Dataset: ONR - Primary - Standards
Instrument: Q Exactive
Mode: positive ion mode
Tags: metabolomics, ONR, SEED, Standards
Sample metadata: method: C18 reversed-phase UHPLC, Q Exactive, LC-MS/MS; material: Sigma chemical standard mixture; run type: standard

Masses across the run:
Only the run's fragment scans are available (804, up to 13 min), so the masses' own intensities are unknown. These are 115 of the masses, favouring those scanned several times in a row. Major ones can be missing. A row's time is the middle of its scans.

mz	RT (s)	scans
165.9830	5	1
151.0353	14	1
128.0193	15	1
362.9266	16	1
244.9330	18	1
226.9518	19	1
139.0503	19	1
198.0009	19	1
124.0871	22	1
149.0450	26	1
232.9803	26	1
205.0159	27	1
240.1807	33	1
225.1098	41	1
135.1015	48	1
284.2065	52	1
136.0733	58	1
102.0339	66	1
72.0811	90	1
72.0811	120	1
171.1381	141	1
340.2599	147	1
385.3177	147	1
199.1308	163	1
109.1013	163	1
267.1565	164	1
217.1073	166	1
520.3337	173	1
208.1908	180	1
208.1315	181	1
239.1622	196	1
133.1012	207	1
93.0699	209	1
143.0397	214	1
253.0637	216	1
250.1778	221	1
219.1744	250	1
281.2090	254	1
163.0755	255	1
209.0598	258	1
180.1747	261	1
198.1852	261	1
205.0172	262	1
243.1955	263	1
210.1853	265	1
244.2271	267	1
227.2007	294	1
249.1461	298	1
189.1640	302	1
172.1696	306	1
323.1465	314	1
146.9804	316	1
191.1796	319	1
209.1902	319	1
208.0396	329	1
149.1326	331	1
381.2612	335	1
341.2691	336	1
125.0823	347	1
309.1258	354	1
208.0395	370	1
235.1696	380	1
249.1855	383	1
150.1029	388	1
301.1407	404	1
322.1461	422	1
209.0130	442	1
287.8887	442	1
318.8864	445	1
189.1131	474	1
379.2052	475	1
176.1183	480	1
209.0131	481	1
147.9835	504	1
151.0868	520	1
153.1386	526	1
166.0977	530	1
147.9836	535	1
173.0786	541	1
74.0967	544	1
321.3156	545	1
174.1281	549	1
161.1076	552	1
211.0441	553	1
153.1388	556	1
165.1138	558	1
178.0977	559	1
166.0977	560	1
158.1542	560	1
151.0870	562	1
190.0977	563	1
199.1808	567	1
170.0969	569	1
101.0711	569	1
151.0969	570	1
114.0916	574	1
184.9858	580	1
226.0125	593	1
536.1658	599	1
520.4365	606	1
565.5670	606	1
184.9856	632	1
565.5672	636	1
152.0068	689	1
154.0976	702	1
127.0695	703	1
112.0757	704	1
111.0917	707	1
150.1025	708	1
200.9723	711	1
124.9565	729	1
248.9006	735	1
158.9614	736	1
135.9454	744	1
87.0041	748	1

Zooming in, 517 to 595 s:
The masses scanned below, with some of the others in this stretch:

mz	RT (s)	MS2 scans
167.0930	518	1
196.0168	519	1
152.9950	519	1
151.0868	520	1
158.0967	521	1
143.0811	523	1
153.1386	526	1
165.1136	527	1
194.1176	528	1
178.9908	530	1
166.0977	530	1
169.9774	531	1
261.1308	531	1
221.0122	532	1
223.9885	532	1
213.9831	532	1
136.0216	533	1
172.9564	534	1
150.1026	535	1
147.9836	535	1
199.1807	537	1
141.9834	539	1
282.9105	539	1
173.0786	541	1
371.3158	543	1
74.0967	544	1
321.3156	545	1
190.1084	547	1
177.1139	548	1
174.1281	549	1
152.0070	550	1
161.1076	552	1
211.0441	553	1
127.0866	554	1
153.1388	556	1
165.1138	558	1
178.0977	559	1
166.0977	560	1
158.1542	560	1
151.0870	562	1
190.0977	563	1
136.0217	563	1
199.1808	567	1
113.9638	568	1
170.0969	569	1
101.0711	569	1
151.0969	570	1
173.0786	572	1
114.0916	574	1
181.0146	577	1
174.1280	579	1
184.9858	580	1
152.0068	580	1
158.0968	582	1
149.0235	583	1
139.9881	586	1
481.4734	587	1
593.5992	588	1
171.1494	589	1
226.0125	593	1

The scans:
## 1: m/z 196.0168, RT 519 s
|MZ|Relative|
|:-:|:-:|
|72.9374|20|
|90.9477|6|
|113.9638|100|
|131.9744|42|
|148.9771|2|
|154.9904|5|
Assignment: Likely inorganic or metal-containing ion.

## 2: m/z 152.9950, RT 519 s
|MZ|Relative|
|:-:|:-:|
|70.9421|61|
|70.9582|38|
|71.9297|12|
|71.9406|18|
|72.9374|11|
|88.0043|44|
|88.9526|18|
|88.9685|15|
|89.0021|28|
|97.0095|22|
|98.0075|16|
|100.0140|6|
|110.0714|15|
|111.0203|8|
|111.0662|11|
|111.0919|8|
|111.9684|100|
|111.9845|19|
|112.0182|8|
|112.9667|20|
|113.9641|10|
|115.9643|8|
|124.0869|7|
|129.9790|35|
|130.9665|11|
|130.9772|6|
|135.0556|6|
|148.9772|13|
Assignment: Likely inorganic or metal-containing ion.

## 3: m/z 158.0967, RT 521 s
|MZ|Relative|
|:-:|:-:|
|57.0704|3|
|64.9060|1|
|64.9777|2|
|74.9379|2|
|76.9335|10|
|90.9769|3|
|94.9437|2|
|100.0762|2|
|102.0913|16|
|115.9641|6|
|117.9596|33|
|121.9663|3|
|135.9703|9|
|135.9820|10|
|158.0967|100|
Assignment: Likely inorganic or metal-containing ion. This scan alone may not settle the call.

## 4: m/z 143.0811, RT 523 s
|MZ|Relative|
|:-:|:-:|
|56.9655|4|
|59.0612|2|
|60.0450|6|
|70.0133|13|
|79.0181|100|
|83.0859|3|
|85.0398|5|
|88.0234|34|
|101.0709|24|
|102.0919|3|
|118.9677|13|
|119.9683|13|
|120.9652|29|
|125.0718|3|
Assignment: Best ion formula, uncertain: C6H11N2O2+.
Assigned peaks:
  101.0709 = C4H9N2O+ loss of C2H2O
  85.0398 = C3H5N2O+ loss of C3H6O
  79.0181 = C5H3O+
  60.0450 = C2H6NO+ loss of C4H5NO

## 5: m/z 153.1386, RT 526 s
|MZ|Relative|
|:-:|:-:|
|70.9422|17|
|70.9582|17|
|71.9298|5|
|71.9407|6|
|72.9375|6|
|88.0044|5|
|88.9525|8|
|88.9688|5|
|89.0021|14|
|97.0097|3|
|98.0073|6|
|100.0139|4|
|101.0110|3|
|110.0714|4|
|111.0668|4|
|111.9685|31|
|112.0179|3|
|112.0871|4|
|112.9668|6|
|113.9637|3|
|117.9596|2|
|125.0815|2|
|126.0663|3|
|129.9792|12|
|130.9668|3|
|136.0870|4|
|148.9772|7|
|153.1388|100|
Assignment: Best ion formula, uncertain: C9H17N2+. Another ion of the same compound would help confirm this.

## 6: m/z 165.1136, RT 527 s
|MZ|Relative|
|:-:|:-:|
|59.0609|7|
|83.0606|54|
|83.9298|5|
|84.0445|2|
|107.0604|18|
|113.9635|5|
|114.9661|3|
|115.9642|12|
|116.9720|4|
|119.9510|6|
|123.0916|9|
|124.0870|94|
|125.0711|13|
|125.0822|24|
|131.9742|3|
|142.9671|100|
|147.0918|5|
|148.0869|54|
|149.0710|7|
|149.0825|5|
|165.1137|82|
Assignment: Best ion formula, uncertain: C8H13N4+.
Assigned peaks:
  165.1137 = precursor
  149.0825 = C7H9N4+ loss of CH4
  148.0869 = C8H10N3+ loss of NH3
  125.0822 = C5H9N4+ loss of C3H4
  124.0870 = C6H10N3+ loss of C2H3N
  123.0916 = C7H11N2+ loss of CH2N2
  107.0604 = C6H7N2+ loss of C2H6N2
  83.0606 = C4H7N2+ loss of C4H6N2
  59.0609 = C2H7N2+

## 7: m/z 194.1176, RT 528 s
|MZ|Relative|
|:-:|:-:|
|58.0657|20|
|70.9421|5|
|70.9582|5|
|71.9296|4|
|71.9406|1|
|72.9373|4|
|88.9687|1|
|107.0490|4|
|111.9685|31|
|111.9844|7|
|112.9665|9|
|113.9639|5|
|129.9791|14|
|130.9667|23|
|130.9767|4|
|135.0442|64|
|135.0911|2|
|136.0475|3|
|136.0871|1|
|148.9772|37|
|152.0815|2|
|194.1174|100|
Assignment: C11H16NO2+; most likely C11H16NO2 as [M]+. No structure assigned.

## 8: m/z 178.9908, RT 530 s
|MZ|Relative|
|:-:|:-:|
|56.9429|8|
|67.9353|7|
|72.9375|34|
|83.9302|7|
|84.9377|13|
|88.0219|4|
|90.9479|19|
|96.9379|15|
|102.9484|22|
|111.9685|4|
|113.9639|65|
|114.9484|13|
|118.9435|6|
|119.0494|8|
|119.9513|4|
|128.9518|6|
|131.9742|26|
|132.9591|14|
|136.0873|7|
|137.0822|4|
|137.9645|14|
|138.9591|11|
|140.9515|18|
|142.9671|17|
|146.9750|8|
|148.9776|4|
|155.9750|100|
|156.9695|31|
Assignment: Likely inorganic or metal-containing ion.

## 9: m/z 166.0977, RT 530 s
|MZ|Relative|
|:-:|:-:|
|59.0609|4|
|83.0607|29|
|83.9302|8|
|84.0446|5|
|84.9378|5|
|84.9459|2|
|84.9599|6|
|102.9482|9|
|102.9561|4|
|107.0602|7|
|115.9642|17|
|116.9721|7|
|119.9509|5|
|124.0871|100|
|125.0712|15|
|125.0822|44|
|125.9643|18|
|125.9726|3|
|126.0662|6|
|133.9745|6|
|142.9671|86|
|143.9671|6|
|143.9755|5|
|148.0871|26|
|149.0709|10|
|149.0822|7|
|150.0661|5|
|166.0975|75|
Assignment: C8H12N3O+; most likely C8H11N3O as [M+H]+. No structure assigned.
Assigned peaks:
  166.0975 = precursor
  150.0661 = C7H8N3O+ loss of CH4
  149.0709 = C8H9N2O+ loss of NH3
  148.0871 = C8H10N3+ loss of H2O
  126.0662 = C5H8N3O+ loss of C3H4
  125.0712 = C6H9N2O+ loss of C2H3N
  124.0871 = C6H10N3+ loss of C2H2O
  107.0602 = C6H7N2+ loss of C2H5NO
  84.0446 = C4H6NO+ loss of C4H6N2
  83.0607 = C4H7N2+ loss of C4H5NO

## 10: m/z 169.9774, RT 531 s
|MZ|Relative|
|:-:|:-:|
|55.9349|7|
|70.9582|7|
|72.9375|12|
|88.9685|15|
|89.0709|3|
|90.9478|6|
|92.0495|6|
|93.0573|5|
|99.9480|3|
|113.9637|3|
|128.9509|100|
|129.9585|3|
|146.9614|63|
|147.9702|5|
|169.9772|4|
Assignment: Likely inorganic or metal-containing ion.

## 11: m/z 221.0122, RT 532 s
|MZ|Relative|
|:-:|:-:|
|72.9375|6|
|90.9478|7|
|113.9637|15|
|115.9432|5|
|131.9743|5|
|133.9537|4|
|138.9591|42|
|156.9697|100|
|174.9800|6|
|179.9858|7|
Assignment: Likely inorganic or metal-containing ion.

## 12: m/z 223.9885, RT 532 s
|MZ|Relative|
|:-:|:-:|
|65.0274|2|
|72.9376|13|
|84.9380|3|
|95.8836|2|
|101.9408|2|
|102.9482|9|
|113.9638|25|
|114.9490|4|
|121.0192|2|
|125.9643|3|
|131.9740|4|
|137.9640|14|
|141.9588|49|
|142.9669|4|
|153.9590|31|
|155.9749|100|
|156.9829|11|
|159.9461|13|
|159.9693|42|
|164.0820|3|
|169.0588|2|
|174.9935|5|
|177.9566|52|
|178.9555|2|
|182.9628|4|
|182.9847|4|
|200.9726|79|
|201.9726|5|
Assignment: Likely inorganic or metal-containing ion.

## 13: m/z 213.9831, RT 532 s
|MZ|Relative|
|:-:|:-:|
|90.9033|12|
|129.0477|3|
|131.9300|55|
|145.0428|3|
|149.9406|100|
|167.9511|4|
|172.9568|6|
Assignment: Likely inorganic or metal-containing ion.

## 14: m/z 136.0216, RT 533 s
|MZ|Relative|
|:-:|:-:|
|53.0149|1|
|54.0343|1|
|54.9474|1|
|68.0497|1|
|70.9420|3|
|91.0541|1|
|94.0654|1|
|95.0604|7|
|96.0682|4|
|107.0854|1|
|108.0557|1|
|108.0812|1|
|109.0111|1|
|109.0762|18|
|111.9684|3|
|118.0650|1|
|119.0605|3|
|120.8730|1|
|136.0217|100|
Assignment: Best ion formula, uncertain: C7H6NS+. This spectrum alone may not be enough to confirm it.

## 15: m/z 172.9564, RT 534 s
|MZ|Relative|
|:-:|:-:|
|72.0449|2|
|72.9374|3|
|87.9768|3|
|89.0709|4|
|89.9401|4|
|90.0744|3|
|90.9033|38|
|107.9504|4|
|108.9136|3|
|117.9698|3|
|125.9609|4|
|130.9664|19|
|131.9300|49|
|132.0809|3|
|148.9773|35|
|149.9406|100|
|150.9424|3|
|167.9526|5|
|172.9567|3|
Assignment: Likely inorganic or metal-containing ion.

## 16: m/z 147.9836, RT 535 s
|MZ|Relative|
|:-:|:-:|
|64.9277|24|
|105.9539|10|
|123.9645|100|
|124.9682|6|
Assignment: Likely inorganic or metal-containing ion.

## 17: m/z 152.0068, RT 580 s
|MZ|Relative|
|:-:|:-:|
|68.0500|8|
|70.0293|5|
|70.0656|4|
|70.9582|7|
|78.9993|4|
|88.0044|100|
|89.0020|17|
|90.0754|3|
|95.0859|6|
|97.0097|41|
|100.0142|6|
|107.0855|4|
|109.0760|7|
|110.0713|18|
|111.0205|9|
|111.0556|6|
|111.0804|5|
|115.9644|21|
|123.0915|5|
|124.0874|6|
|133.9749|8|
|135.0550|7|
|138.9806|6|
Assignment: No confident formula. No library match.

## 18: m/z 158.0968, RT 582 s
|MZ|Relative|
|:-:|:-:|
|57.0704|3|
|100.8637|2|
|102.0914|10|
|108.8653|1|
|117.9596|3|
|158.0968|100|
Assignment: Likely inorganic or metal-containing ion. This scan alone may not settle the call.

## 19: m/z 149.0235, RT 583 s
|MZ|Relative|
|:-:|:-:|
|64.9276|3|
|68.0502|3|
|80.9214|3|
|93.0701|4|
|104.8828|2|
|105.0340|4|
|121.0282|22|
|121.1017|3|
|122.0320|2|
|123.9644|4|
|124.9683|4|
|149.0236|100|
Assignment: Composition C8H5O3+; not identified further.

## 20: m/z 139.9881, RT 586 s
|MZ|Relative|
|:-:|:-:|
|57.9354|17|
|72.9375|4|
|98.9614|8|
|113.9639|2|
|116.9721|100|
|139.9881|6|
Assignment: Likely inorganic or metal-containing ion.

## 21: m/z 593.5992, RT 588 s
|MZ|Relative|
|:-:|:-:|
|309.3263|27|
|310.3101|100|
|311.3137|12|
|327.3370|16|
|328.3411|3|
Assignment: [M+H]+ of C38H76N2O2; probably CCCCCCCCCCCCCCCCCC(=O)NCCNC(=O)CCCCCCCCCCCCCCCCC or a near isomer. Likely class: Fatty Acyls.
Assigned peaks:
  327.3370 = C20H43N2O+
  310.3101 = C20H40NO+
  309.3263 = C20H41N2+

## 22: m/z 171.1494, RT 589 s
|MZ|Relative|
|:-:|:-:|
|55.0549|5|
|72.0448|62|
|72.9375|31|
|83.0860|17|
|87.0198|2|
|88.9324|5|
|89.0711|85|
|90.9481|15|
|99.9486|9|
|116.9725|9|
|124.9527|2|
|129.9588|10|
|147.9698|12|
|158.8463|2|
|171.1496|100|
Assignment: [M+H]+ of C9H18N2O; best candidate, uncertain: 3-Cyclohexyl-1,1-dimethylurea, CN(C)C(=O)NC1CCCCC1.
Possible structures for C9H18N2O [M+H]+ (probability):
  3-Cyclohexyl-1,1-dimethylurea, CN(C)C(=O)NC1CCCCC1: 58%
  not listed: 42%
Assigned peaks:
  171.1496 = precursor
  89.0711 = C3H9N2O+ loss of C6H10
  83.0860 = C6H11+ loss of C3H8N2O
  72.0448 = C3H6NO+ loss of C6H13N
  55.0549 = C4H7+

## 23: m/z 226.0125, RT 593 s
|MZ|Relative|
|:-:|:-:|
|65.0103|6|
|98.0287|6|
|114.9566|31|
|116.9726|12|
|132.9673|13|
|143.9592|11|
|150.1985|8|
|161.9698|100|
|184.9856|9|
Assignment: Likely inorganic or metal-containing ion.

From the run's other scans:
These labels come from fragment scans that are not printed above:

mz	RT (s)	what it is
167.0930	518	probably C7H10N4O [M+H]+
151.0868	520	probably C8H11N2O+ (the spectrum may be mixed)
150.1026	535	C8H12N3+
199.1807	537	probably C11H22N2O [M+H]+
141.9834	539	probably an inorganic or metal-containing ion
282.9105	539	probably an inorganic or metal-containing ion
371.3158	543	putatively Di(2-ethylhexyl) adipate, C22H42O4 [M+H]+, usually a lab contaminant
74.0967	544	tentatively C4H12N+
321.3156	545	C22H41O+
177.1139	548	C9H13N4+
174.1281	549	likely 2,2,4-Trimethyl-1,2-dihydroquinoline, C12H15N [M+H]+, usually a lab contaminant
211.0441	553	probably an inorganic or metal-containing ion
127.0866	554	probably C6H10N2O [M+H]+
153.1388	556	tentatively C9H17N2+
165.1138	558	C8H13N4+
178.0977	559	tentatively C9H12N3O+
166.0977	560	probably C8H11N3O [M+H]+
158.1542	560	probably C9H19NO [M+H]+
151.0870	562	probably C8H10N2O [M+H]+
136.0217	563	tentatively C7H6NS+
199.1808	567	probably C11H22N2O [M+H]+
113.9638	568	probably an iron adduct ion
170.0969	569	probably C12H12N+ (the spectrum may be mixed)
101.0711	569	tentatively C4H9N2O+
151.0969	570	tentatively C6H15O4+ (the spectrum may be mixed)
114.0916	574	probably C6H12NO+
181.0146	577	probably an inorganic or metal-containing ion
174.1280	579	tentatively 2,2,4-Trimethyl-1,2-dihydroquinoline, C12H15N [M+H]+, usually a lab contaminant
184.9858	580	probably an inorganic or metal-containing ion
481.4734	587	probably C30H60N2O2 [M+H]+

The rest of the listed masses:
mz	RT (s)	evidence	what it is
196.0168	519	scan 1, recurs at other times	probably an inorganic or metal-containing ion (perhaps background, or a peak's tail)
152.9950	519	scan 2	probably an inorganic or metal-containing ion
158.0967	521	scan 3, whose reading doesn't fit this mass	unlabelled
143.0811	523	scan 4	tentatively C6H11N2O2+
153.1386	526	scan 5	tentatively C9H17N2+
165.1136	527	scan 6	tentatively C8H13N4+
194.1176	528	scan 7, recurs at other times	probably C11H16NO2 [M]+ (perhaps background, or a peak's tail)
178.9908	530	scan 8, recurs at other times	probably an inorganic or metal-containing ion (perhaps background, or a peak's tail)
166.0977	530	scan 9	probably C8H11N3O [M+H]+
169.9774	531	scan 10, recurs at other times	probably an inorganic or metal-containing ion (perhaps background, or a peak's tail)
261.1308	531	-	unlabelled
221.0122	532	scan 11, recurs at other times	probably an inorganic or metal-containing ion (perhaps background, or a peak's tail)
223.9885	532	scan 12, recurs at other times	probably an inorganic or metal-containing ion (perhaps background, or a peak's tail)
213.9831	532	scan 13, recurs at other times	probably an inorganic or metal-containing ion (perhaps background, or a peak's tail)
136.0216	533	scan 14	tentatively C7H6NS+
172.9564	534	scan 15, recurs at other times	probably an inorganic or metal-containing ion (perhaps background, or a peak's tail)
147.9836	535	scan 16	probably an inorganic or metal-containing ion
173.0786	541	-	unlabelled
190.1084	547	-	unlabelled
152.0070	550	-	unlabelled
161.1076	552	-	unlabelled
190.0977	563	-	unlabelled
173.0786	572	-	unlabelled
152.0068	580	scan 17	unlabelled
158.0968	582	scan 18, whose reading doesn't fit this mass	unlabelled
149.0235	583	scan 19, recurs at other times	probably C8H5O3+ (perhaps background, or a peak's tail)
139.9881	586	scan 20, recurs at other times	probably an inorganic or metal-containing ion (perhaps background, or a peak's tail)
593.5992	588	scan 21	likely CCCCCCCCCCCCCCCCCC(=O)NCCNC(=O)CCCCCCCCCCCCCCCCC or an isomer, C38H76N2O2 [M+H]+, usually a lab contaminant
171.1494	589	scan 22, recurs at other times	tentatively 3-Cyclohexyl-1,1-dimethylurea, C9H18N2O [M+H]+ (perhaps background, or a peak's tail)
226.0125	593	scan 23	probably an inorganic or metal-containing ion